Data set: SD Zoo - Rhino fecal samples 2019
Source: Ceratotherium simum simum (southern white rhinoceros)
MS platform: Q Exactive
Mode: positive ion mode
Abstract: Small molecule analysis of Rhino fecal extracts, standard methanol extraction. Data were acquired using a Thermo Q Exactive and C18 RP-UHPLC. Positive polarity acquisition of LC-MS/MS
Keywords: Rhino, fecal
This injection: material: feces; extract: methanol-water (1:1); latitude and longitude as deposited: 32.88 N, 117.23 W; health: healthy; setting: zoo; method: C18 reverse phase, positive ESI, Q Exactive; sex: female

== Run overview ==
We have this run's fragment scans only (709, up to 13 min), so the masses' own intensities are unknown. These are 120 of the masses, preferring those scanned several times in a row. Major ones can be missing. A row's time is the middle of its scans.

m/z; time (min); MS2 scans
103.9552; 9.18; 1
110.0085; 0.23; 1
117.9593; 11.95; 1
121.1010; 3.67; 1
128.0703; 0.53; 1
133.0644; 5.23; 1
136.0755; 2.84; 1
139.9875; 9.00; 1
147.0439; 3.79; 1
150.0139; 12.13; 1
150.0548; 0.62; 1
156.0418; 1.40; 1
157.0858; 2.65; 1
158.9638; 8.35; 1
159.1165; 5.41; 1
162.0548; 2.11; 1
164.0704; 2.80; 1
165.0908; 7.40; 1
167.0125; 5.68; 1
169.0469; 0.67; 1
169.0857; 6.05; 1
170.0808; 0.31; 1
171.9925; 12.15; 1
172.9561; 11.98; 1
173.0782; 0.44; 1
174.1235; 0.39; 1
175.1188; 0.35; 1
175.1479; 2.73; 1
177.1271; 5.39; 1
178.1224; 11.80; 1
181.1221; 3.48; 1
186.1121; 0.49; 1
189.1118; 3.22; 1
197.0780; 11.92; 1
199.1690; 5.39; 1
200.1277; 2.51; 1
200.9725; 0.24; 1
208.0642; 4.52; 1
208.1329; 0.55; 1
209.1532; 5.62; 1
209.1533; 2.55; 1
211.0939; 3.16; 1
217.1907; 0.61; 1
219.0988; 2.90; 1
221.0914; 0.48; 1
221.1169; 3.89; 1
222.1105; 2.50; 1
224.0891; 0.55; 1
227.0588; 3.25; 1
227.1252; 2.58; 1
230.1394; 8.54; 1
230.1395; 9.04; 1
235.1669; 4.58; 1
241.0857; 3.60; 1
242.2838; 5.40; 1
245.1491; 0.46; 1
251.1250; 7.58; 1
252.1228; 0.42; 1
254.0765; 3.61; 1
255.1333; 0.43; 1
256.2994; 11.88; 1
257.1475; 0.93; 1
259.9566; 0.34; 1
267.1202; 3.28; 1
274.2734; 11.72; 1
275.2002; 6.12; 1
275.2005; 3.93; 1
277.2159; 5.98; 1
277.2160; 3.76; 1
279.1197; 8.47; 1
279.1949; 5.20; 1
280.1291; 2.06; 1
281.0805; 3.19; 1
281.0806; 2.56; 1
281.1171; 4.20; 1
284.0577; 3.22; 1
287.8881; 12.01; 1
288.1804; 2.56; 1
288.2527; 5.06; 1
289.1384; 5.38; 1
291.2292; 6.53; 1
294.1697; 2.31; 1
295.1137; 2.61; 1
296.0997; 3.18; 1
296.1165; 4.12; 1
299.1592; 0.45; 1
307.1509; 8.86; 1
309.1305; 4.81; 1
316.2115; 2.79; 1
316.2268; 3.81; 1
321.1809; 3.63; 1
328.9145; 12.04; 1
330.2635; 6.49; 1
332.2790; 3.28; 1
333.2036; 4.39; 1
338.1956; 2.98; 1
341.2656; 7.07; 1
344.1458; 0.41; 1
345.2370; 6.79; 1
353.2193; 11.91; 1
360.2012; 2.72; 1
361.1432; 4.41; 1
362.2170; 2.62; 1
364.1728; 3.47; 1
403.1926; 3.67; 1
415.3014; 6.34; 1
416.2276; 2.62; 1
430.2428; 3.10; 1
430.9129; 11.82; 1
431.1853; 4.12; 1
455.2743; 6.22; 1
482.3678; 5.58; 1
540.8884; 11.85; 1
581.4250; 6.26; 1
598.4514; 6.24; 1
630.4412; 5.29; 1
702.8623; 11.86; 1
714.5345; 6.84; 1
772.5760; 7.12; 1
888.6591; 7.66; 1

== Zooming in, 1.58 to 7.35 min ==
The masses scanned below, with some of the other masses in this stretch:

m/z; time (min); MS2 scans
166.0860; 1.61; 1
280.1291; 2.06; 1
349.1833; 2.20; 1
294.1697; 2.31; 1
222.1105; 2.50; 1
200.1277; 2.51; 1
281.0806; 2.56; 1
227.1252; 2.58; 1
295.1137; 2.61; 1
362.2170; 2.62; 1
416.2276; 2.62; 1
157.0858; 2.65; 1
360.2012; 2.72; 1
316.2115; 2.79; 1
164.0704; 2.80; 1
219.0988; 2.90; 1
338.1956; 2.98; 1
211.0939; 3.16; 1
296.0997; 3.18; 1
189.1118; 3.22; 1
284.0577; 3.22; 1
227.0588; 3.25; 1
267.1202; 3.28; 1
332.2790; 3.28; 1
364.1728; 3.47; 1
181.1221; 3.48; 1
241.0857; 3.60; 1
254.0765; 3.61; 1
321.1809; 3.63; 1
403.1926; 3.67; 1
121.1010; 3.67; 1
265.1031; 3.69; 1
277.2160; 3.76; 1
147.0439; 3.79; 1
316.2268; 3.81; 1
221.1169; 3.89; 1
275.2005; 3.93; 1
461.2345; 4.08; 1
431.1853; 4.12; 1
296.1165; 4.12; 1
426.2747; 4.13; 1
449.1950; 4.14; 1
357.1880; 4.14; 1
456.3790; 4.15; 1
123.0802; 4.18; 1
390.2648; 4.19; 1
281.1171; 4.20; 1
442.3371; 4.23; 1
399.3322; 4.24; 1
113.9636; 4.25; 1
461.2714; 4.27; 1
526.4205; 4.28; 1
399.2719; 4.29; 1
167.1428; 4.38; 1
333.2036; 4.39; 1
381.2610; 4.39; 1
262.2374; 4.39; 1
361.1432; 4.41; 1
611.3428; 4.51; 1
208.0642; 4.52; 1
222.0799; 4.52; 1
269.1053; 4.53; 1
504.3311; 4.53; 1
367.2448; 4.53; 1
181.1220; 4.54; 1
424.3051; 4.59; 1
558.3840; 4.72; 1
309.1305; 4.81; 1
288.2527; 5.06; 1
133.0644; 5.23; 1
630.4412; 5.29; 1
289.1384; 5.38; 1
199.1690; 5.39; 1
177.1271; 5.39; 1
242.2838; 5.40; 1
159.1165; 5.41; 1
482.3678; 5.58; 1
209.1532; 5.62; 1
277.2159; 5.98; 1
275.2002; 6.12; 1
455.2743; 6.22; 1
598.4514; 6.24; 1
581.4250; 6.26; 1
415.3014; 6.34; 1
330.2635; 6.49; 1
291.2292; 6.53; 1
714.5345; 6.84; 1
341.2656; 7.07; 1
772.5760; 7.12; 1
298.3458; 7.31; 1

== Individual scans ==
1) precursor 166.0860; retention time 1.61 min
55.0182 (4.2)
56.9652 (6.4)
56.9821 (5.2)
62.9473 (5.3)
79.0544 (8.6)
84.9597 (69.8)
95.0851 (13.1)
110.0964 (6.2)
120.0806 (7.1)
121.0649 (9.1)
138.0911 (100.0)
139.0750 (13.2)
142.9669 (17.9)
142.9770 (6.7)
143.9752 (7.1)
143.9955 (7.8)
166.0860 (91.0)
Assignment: Composition C9H12NO2+; not identified further. Estimated probability 0.99.
Annotated peaks: 55.0182: C3H3O+; 79.0544: C6H7+ loss of C3H5NO2; 95.0851: C7H11+ loss of C2HNO2; 110.0964: C7H12N+ loss of C2O2; 120.0806: C8H10N+ loss of CH2O2; 121.0649: C8H9O+ loss of CH3NO; 138.0911: C8H12NO+ loss of CO; 139.0750: C8H11O2+ loss of HCN; 166.0860: precursor

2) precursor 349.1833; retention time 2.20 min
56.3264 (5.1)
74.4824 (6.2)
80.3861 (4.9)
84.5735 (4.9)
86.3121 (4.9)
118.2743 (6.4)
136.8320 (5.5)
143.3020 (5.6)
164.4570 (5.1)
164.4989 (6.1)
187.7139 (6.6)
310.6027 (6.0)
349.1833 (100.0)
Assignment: Composition C14H30NaO8+; not identified further. This ion alone may not settle the call.

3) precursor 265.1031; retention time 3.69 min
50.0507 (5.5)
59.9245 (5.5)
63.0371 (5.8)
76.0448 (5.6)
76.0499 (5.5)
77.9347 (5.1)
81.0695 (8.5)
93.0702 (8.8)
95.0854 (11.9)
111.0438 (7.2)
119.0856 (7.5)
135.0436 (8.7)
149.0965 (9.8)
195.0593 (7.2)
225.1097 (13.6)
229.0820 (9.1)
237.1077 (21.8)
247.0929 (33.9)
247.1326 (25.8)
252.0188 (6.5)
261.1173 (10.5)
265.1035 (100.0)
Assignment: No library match. No confident formula. Mass differences fit H2O to 247.0929, CO to 237.1077, 2 H2O to 229.0820. Fragments with one fitting formula: 149.0965 C10H13O+, 119.0856 C9H11+, 111.0438 C6H7O2+, 95.0854 C7H11+, 93.0702 C7H9+, 81.0695 C6H9+.

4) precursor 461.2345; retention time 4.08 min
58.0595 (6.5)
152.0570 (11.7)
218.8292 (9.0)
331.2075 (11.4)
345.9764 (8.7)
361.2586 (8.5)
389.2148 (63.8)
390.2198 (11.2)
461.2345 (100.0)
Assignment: Ion formula probably C20H38NaO10+. Estimated probability 0.64.
Annotated peaks: 389.2148: C17H34NaO8+ loss of C3H4O2; 461.2345: precursor
Chance of each structure for C20H38O10 [M+Na]+: 0.47 C=CCOCCOCCOCCOCCOCCOCCOCCOCCC(=O)O; 0.53 something else

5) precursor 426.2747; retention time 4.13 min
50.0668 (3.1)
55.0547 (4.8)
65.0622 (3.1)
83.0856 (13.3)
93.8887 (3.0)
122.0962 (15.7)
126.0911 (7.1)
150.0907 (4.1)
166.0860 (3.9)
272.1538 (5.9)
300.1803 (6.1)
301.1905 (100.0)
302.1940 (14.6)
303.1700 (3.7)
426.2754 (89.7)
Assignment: Ion formula probably C25H36N3O3+. Estimated probability 0.69.
Annotated peaks: 55.0547: C4H7+; 83.0856: C6H11+; 122.0962: C8H12N+; 126.0911: C7H12NO+; 150.0907: C9H12NO+; 301.1905: C18H25N2O2+; 426.2754: precursor

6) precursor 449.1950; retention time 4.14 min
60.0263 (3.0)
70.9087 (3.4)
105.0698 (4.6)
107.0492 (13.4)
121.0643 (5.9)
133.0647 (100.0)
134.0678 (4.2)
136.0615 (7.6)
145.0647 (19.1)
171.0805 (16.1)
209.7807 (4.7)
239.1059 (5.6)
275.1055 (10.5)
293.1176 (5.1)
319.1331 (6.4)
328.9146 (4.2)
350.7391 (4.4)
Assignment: Ion C27H29O6+, likely [M+H]+ of C27H28O6; structure open. Estimated probability 0.88.
Annotated peaks: 105.0698: C8H9+; 107.0492: C7H7O+; 121.0643: C8H9O+; 133.0647: C9H9O+; 145.0647: C10H9O+; 171.0805: C12H11O+; 239.1059: C16H15O2+; 275.1055: C19H15O2+; 293.1176: C19H17O3+; 319.1331: C21H19O3+

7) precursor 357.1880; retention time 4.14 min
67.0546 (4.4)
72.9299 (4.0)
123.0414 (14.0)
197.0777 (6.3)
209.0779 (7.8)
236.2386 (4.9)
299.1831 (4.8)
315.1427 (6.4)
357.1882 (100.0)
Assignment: Ion formula probably C16H30NaO7+. Estimated probability 0.83.
Annotated peaks: 67.0546: C5H7+; 123.0414: C5H8NaO2+; 197.0777: C8H14NaO4+; 209.0779: C9H14NaO4+; 299.1831: C14H28NaO5+ loss of C2H2O2; 357.1882: precursor
Chance of each structure for C16H30O7 [M+Na]+: 0.10 COC(C)OC(C)C1(COCC2(C(C)OC(C)OC)CO2)CO1; 0.90 something else

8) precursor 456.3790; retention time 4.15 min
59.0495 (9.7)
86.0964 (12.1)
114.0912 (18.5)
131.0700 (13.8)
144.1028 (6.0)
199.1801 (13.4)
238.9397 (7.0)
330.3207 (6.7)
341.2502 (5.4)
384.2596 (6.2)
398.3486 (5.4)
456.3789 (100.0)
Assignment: Ion C25H50N3O4+, likely [M+H]+ of C25H49N3O4; structure open. This scan alone may not settle the call. Estimated probability 0.72.
Annotated peaks: 59.0495: C3H7O+; 86.0964: C5H12N+; 114.0912: C6H12NO+; 131.0700: C6H11O3+; 144.1028: C7H14NO2+; 199.1801: C11H23N2O+; 456.3789: precursor
Chance of each structure for C25H49N3O4 [M+H]+: 0.15 CC(=O)NCCCCNCCCCCNC(=O)CCCCCCCCCCCCC(=O)O (in silico); 0.85 something else

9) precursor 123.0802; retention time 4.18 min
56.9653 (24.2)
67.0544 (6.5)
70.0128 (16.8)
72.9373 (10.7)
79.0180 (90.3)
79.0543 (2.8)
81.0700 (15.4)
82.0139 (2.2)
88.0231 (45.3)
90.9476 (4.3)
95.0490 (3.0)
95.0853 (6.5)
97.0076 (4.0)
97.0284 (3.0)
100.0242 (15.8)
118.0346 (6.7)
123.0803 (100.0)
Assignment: Ion C8H11O+, likely [M+H]+ of C8H10O; structure open.

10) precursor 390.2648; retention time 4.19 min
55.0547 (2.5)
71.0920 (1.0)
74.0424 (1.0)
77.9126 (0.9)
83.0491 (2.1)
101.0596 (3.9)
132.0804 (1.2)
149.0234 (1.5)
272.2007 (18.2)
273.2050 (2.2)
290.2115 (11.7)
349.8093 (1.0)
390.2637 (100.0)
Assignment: Ion formula probably C23H36NO4+. This scan alone may not settle the call. Estimated probability 0.87.
Annotated peaks: 55.0547: C4H7+; 83.0491: C5H7O+; 101.0596: C5H9O2+; 132.0804: C9H10N+; 149.0234: C8H5O3+; 272.2007: C18H26NO+; 290.2115: C18H28NO2+; 390.2637: precursor

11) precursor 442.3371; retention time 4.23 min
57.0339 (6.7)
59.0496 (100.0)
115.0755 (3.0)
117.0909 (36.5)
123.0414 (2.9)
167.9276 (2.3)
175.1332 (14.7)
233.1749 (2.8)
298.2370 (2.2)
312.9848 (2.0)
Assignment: Likely PPG (7), CC(O)COC(C)COC(C)COC(C)COC(C)COC(C)COC(C)CO (C21H44O8, [M+NH4]+). Estimated probability 0.85.
Annotated peaks: 57.0339: C3H5O+; 59.0496: C3H7O+; 117.0909: C6H13O2+; 175.1332: C9H19O3+
Chance of each structure for C21H44O8 [M+NH4]+: 0.85 PPG (7), CC(O)COC(C)COC(C)COC(C)COC(C)COC(C)COC(C)CO; 0.03 CC(O)COCC(C)OCC(C)OCC(C)OCC(C)OCC(C)OCC(C)O; 0.12 something else

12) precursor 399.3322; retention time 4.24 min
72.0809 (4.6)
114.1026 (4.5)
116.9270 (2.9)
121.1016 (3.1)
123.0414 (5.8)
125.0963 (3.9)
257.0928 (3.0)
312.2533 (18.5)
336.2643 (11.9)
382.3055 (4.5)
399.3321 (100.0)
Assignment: Ion C21H43N4O3+, likely [M+H]+ of C21H42N4O3; structure open. Estimated probability 0.84.
Annotated peaks: 72.0809: C4H10N+; 114.1026: C5H12N3+; 121.1016: C9H13+; 125.0963: C8H13O+; 312.2533: C18H34NO3+ loss of C3H9N3; 336.2643: C19H34N3O2+; 382.3055: C21H40N3O3+ loss of NH3; 399.3321: precursor

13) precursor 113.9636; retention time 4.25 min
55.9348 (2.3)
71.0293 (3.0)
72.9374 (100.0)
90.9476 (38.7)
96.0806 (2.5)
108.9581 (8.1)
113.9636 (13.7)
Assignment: Probably not a sample metabolite as such: iron adduct ion, FeC2H4NO+. Estimated probability 0.97.

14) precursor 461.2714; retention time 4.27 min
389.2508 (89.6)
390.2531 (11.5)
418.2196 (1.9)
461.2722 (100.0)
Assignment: Ion C21H42NaO9+, likely [M+Na]+ of C21H42O9; structure open. This scan alone may not settle the call. Estimated probability 0.73.
Annotated peaks: 389.2508: C18H38NaO7+ loss of C3H4O2; 461.2722: precursor
Chance of each structure for C21H42O9 [M+Na]+: 0.17 CC(O)COC(C)COC(C)COC(C)COC(C)COC(C)COCCC(=O)O; 0.08 CC(O)COC(C)COC(C)COC(C)COC(C)COC(C)COC(C)C(=O)O (in silico); 0.75 something else

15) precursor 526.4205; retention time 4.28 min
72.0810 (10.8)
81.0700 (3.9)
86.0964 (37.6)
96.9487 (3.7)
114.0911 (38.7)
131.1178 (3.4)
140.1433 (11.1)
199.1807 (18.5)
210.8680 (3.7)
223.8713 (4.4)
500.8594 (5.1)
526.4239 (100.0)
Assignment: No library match. Formula candidates: C29H56N3O5+, score 0.75. The first would be C29H55N3O5 as [M+H]+. Assuming C29H56N3O5+: fragments: 199.1807 C11H23N2O+, 140.1433 C9H18N+, 131.1178 C6H15N2O+, 114.0911 C6H12NO+, 86.0964 C5H12N+, 81.0700 C6H9+, 72.0810 C4H10N+.

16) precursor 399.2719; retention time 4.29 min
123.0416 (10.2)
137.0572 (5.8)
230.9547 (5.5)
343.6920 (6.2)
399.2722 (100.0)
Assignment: Ion formula probably C20H40NaO6+. This scan alone may not settle the call. Estimated probability 0.76.
Annotated peaks: 123.0416: C5H8NaO2+; 137.0572: C6H10NaO2+; 399.2722: precursor
Chance of each structure for C20H40O6 [M+Na]+: 0.34 2-(hydroxymethyl)-6-tetradecoxyoxane-3,4,5-triol, CCCCCCCCCCCCCCOC1OC(CO)C(O)C(O)C1O; 0.66 something else

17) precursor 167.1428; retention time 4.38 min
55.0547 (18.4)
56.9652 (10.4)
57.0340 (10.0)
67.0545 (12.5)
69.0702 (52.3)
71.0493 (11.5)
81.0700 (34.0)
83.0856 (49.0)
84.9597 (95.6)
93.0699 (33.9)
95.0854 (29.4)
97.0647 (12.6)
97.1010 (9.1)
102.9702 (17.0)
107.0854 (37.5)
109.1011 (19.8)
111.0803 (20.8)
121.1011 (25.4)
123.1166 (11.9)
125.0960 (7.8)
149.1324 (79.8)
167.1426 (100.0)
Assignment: Composition C11H19O+; not identified further. Estimated probability 1.00.
Annotated peaks: 55.0547: C4H7+; 57.0340: C3H5O+; 67.0545: C5H7+; 69.0702: C5H9+ loss of C6H10O; 71.0493: C4H7O+ loss of C7H12; 81.0700: C6H9+ loss of C5H10O; 83.0856: C6H11+ loss of C5H8O; 93.0699: C7H9+ loss of C4H10O; 95.0854: C7H11+ loss of C4H8O; 97.0647: C6H9O+ loss of C5H10; 97.1010: C7H13+ loss of C4H6O; 107.0854: C8H11+ loss of C3H8O; 109.1011: C8H13+ loss of C3H6O; 111.0803: C7H11O+ loss of C4H8; 121.1011: C9H13+ loss of C2H6O; 123.1166: C9H15+ loss of C2H4O; 125.0960: C8H13O+ loss of C3H6; 149.1324: C11H17+ loss of H2O; 167.1426: precursor

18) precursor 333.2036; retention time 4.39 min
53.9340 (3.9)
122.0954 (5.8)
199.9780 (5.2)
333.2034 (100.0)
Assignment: Composition C18H30NaO4+; not identified further. This ion alone may not settle the call.

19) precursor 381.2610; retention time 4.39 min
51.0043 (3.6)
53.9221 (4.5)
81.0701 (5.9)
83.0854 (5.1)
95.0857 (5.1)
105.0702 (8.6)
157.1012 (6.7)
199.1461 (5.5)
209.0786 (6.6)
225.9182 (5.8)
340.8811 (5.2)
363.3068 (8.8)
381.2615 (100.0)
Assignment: Ion formula probably C20H38NaO5+. This scan alone may not settle the call. Estimated probability 0.79.
Annotated peaks: 81.0701: C6H9+; 83.0854: C6H11+; 95.0857: C7H11+; 105.0702: C8H9+; 157.1012: C12H13+; 209.0786: C9H14NaO4+; 381.2615: precursor

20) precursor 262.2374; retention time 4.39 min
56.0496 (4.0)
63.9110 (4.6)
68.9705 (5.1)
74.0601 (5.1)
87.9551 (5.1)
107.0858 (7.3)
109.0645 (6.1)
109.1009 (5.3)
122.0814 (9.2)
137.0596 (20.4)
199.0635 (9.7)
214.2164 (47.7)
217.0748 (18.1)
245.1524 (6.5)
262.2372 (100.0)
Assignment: Ion formula probably C14H32NO3+. Estimated probability 0.70.
Annotated peaks: 56.0496: C3H6N+; 74.0601: C3H8NO+; 107.0858: C8H11+; 109.0645: C7H9O+; 109.1009: C8H13+; 122.0814: C4H12NO3+; 214.2164: C13H28NO+ loss of CH4O2; 262.2372: precursor
Chance of each structure for C14H32NO3 [M]+: 0.11 CCCCCCCCCC[N+](CO)(CO)CCO (in silico); 0.06 CCCCCCCCCC[N+](O)(CCO)CCO (in silico); 0.83 something else

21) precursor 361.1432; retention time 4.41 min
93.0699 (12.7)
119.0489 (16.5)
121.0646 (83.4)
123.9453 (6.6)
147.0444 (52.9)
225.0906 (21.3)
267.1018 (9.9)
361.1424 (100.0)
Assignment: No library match. Formula candidates: C23H21O4+, score 0.89. The first would be C23H20O4 as [M+H]+. Assuming C23H21O4+: fragment formulas: 267.1018 C17H15O3+, 225.0906 C15H13O2+, 147.0444 C9H7O2+, 121.0646 C8H9O+, 119.0489 C8H7O+, 93.0699 C7H9+.

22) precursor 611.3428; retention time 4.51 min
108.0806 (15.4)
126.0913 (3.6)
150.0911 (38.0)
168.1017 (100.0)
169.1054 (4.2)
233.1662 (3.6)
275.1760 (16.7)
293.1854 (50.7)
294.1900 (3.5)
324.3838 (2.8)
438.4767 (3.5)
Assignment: Ion C33H47N4O7+, likely [M+H]+ of C33H46N4O7; structure open. Estimated probability 0.79. Class: Tetrapyrroles and derivatives. This scan alone may not settle the call.
Annotated peaks: 108.0806: C7H10N+; 150.0911: C9H12NO+; 168.1017: C9H14NO2+; 275.1760: C16H23N2O2+; 293.1854: C16H25N2O3+

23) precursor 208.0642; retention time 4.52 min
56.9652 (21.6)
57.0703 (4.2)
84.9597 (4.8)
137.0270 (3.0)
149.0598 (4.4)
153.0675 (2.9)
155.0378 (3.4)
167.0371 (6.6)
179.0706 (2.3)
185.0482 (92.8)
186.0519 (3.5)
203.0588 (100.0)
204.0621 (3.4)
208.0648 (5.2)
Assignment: Probably not a sample metabolite as such: calcium adduct ion, CaC9H14NO2+. Estimated probability 0.76.

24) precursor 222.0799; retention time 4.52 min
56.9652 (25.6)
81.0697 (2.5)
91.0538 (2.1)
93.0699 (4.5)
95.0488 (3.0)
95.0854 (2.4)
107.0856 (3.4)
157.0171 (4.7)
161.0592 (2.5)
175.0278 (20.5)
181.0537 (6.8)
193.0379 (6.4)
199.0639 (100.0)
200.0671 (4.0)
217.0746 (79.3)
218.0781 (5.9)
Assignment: Probably not a sample metabolite as such: calcium adduct ion, CaC10H16NO2+. Estimated probability 0.53.

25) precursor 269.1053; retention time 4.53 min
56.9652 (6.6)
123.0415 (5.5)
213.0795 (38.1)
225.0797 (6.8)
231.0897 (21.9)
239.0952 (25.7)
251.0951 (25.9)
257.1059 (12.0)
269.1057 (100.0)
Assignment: Reads as metal adduct ion. Estimated probability 0.94.

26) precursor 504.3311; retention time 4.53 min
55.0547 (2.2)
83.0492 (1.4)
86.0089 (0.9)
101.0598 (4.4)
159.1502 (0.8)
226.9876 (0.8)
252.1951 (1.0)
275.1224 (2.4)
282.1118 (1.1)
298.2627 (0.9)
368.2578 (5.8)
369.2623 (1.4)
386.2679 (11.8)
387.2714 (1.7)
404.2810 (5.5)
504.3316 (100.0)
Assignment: Ion C29H46NO6+, likely [M+H]+ of C29H45NO6; structure open. Estimated probability 0.75.
Annotated peaks: 55.0547: C4H7+; 83.0492: C5H7O+; 101.0598: C5H9O2+; 252.1951: C15H26NO2+; 368.2578: C24H34NO2+; 386.2679: C24H36NO3+; 504.3316: precursor

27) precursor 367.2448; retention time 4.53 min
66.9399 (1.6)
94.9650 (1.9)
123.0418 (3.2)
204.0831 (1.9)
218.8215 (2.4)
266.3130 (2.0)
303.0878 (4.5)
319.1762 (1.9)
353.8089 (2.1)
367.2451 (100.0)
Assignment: Composition C19H36NaO5+; not identified further. This scan alone may not settle the call.

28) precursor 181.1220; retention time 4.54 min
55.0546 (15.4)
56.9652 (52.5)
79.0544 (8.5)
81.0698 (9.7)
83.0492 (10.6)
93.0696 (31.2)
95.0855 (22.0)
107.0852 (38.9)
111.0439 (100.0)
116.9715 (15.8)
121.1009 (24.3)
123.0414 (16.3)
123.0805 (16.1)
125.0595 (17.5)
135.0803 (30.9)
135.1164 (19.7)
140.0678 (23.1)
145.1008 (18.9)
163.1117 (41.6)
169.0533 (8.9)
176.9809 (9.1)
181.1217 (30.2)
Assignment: Ion C11H17O2+, likely [M+H]+ of C11H16O2; structure open. Estimated probability 0.81.
Annotated peaks: 55.0546: C4H7+; 79.0544: C6H7+; 81.0698: C6H9+; 83.0492: C5H7O+ loss of C6H10O; 93.0696: C7H9+ loss of C4H8O2; 95.0855: C7H11+ loss of C4H6O2; 107.0852: C8H11+ loss of C3H6O2; 111.0439: C6H7O2+ loss of C5H10; 121.1009: C9H13+ loss of C2H4O2; 123.0805: C8H11O+ loss of C3H6O; 125.0595: C7H9O2+ loss of C4H8; 135.0803: C9H11O+ loss of C2H6O; 135.1164: C10H15+ loss of CH2O2; 145.1008: C11H13+ loss of 2 H2O; 163.1117: C11H15O+ loss of H2O; 181.1217: precursor

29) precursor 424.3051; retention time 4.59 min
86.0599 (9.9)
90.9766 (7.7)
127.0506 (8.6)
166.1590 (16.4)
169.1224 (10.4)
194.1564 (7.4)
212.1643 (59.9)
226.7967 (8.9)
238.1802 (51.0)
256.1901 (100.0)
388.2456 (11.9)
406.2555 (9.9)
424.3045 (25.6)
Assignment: Ion formula probably C24H42NO5+. Estimated probability 0.66.
Annotated peaks: 86.0599: C4H8NO+; 166.1590: C11H20N+; 169.1224: C10H17O2+; 212.1643: C12H22NO2+; 238.1802: C14H24NO2+; 256.1901: C14H26NO3+; 424.3045: precursor

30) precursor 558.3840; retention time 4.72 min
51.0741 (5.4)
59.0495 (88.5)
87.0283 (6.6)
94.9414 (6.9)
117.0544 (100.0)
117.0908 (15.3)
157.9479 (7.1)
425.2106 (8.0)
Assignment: Ion C26H56NO11+, likely [M+NH4]+ of C26H52O11; structure open. Estimated probability 0.83.
Annotated peaks: 59.0495: C3H7O+; 117.0544: C5H9O3+; 117.0908: C6H13O2+
Chance of each structure for C26H52O11 [M+NH4]+: 0.11 CC(O)COC(C)COC(C)COC(C)COC(C)COC(C)COC(C)COC(C)COCC(=O)O (in silico); 0.03 CC(CO)OCC(C)OCC(C)OCC(C)OCC(C)OCC(C)OCC(C)OCC(C)OCC(=O)O (in silico); 0.86 something else

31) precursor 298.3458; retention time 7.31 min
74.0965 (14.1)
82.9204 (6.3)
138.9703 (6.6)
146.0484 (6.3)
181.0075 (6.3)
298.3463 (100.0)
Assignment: Ion formula probably C20H44N+.

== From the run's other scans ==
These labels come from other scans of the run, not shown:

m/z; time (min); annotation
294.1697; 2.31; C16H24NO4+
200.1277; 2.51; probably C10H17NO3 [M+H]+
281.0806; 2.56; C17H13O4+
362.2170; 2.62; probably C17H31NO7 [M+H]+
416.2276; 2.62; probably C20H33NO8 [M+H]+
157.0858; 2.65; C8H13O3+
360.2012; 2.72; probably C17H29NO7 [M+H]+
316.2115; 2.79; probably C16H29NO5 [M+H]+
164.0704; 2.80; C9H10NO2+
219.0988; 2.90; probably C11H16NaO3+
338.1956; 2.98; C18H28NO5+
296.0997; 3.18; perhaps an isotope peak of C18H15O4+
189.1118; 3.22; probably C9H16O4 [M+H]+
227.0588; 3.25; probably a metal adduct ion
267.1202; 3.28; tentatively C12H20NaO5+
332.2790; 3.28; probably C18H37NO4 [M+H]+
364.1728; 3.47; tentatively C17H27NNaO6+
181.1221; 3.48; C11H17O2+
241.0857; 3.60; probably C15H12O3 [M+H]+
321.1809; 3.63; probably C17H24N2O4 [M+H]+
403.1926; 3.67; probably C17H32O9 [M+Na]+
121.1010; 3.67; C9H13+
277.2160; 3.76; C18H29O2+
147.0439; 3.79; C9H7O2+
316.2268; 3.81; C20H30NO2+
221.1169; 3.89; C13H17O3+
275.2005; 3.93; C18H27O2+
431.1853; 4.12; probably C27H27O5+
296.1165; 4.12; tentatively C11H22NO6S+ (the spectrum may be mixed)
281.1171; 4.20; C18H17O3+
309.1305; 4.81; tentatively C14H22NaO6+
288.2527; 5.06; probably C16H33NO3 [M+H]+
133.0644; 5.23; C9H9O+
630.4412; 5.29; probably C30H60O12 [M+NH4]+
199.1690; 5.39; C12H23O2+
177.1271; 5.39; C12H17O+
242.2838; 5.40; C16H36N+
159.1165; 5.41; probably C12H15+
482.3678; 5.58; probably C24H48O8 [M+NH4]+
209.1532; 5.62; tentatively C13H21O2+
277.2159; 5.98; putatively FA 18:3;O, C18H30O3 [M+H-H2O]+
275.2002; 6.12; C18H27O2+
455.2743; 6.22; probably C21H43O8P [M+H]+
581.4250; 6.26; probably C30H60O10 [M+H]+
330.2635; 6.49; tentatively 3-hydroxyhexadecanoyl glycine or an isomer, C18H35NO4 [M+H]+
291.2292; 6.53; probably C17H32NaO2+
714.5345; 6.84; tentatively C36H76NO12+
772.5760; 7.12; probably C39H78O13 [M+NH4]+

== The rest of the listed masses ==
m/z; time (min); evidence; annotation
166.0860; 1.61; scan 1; C9H12NO2+
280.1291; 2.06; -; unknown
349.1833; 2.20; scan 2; probably C14H30NaO8+
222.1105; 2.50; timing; probably [M+Na]+ of the molecule that gives 200.1277 (C10H17NO3)
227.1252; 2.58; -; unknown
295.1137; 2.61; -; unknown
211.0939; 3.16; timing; probably [M+Na]+ of the molecule that gives 189.1118 (C9H16O4)
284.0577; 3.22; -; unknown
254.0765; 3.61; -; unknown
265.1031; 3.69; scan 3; unknown
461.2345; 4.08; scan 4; tentatively C20H38NaO10+
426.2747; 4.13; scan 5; tentatively C25H36N3O3+
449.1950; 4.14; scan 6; probably C27H28O6 [M+H]+
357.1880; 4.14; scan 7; tentatively C16H30NaO7+
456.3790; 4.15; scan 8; probably C25H49N3O4 [M+H]+
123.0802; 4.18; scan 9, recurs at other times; probably C8H10O [M+H]+ (perhaps background, or a peak's tail)
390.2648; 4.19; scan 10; tentatively C23H36NO4+
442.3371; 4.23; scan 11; likely PPG (7), C21H44O8 [M+NH4]+, usually a lab contaminant
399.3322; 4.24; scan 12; probably C21H42N4O3 [M+H]+
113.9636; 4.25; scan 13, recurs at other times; probably an iron adduct ion (perhaps background, or a peak's tail)
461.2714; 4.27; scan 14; probably C21H42O9 [M+Na]+
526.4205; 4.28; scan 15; unknown
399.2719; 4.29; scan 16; tentatively C20H40NaO6+
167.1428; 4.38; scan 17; C11H19O+
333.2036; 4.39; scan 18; probably C18H30NaO4+
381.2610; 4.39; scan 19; tentatively C20H38NaO5+
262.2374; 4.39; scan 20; tentatively C14H32NO3+
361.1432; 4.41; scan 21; unknown
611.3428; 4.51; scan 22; probably C33H46N4O7 [M+H]+
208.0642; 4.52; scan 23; probably a calcium adduct ion
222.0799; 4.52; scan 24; probably a calcium adduct ion
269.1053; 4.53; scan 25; probably a metal adduct ion
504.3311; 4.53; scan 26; probably C29H45NO6 [M+H]+
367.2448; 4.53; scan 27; probably C19H36NaO5+
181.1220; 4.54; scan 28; probably C11H16O2 [M+H]+
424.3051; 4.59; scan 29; tentatively C24H42NO5+
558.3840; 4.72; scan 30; probably C26H52O11 [M+NH4]+
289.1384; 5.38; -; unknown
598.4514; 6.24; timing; probably [M+NH4]+ of the molecule that gives 581.4250 (C30H60O10)
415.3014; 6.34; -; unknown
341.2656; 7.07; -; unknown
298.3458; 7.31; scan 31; tentatively C20H44N+

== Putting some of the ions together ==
- At 2.51 min, 2 masses probably come from one molecule, C10H17NO3: 200.1277 [M+H]+ and 222.1105 [M+Na]+.
- At 3.22 min, 2 masses probably come from one molecule, C9H16O4: 189.1118 [M+H]+ and 211.0939 [M+Na]+.
- At 6.26 min, 2 masses probably come from one molecule, C30H60O10: 581.4250 [M+H]+ and 598.4514 [M+NH4]+.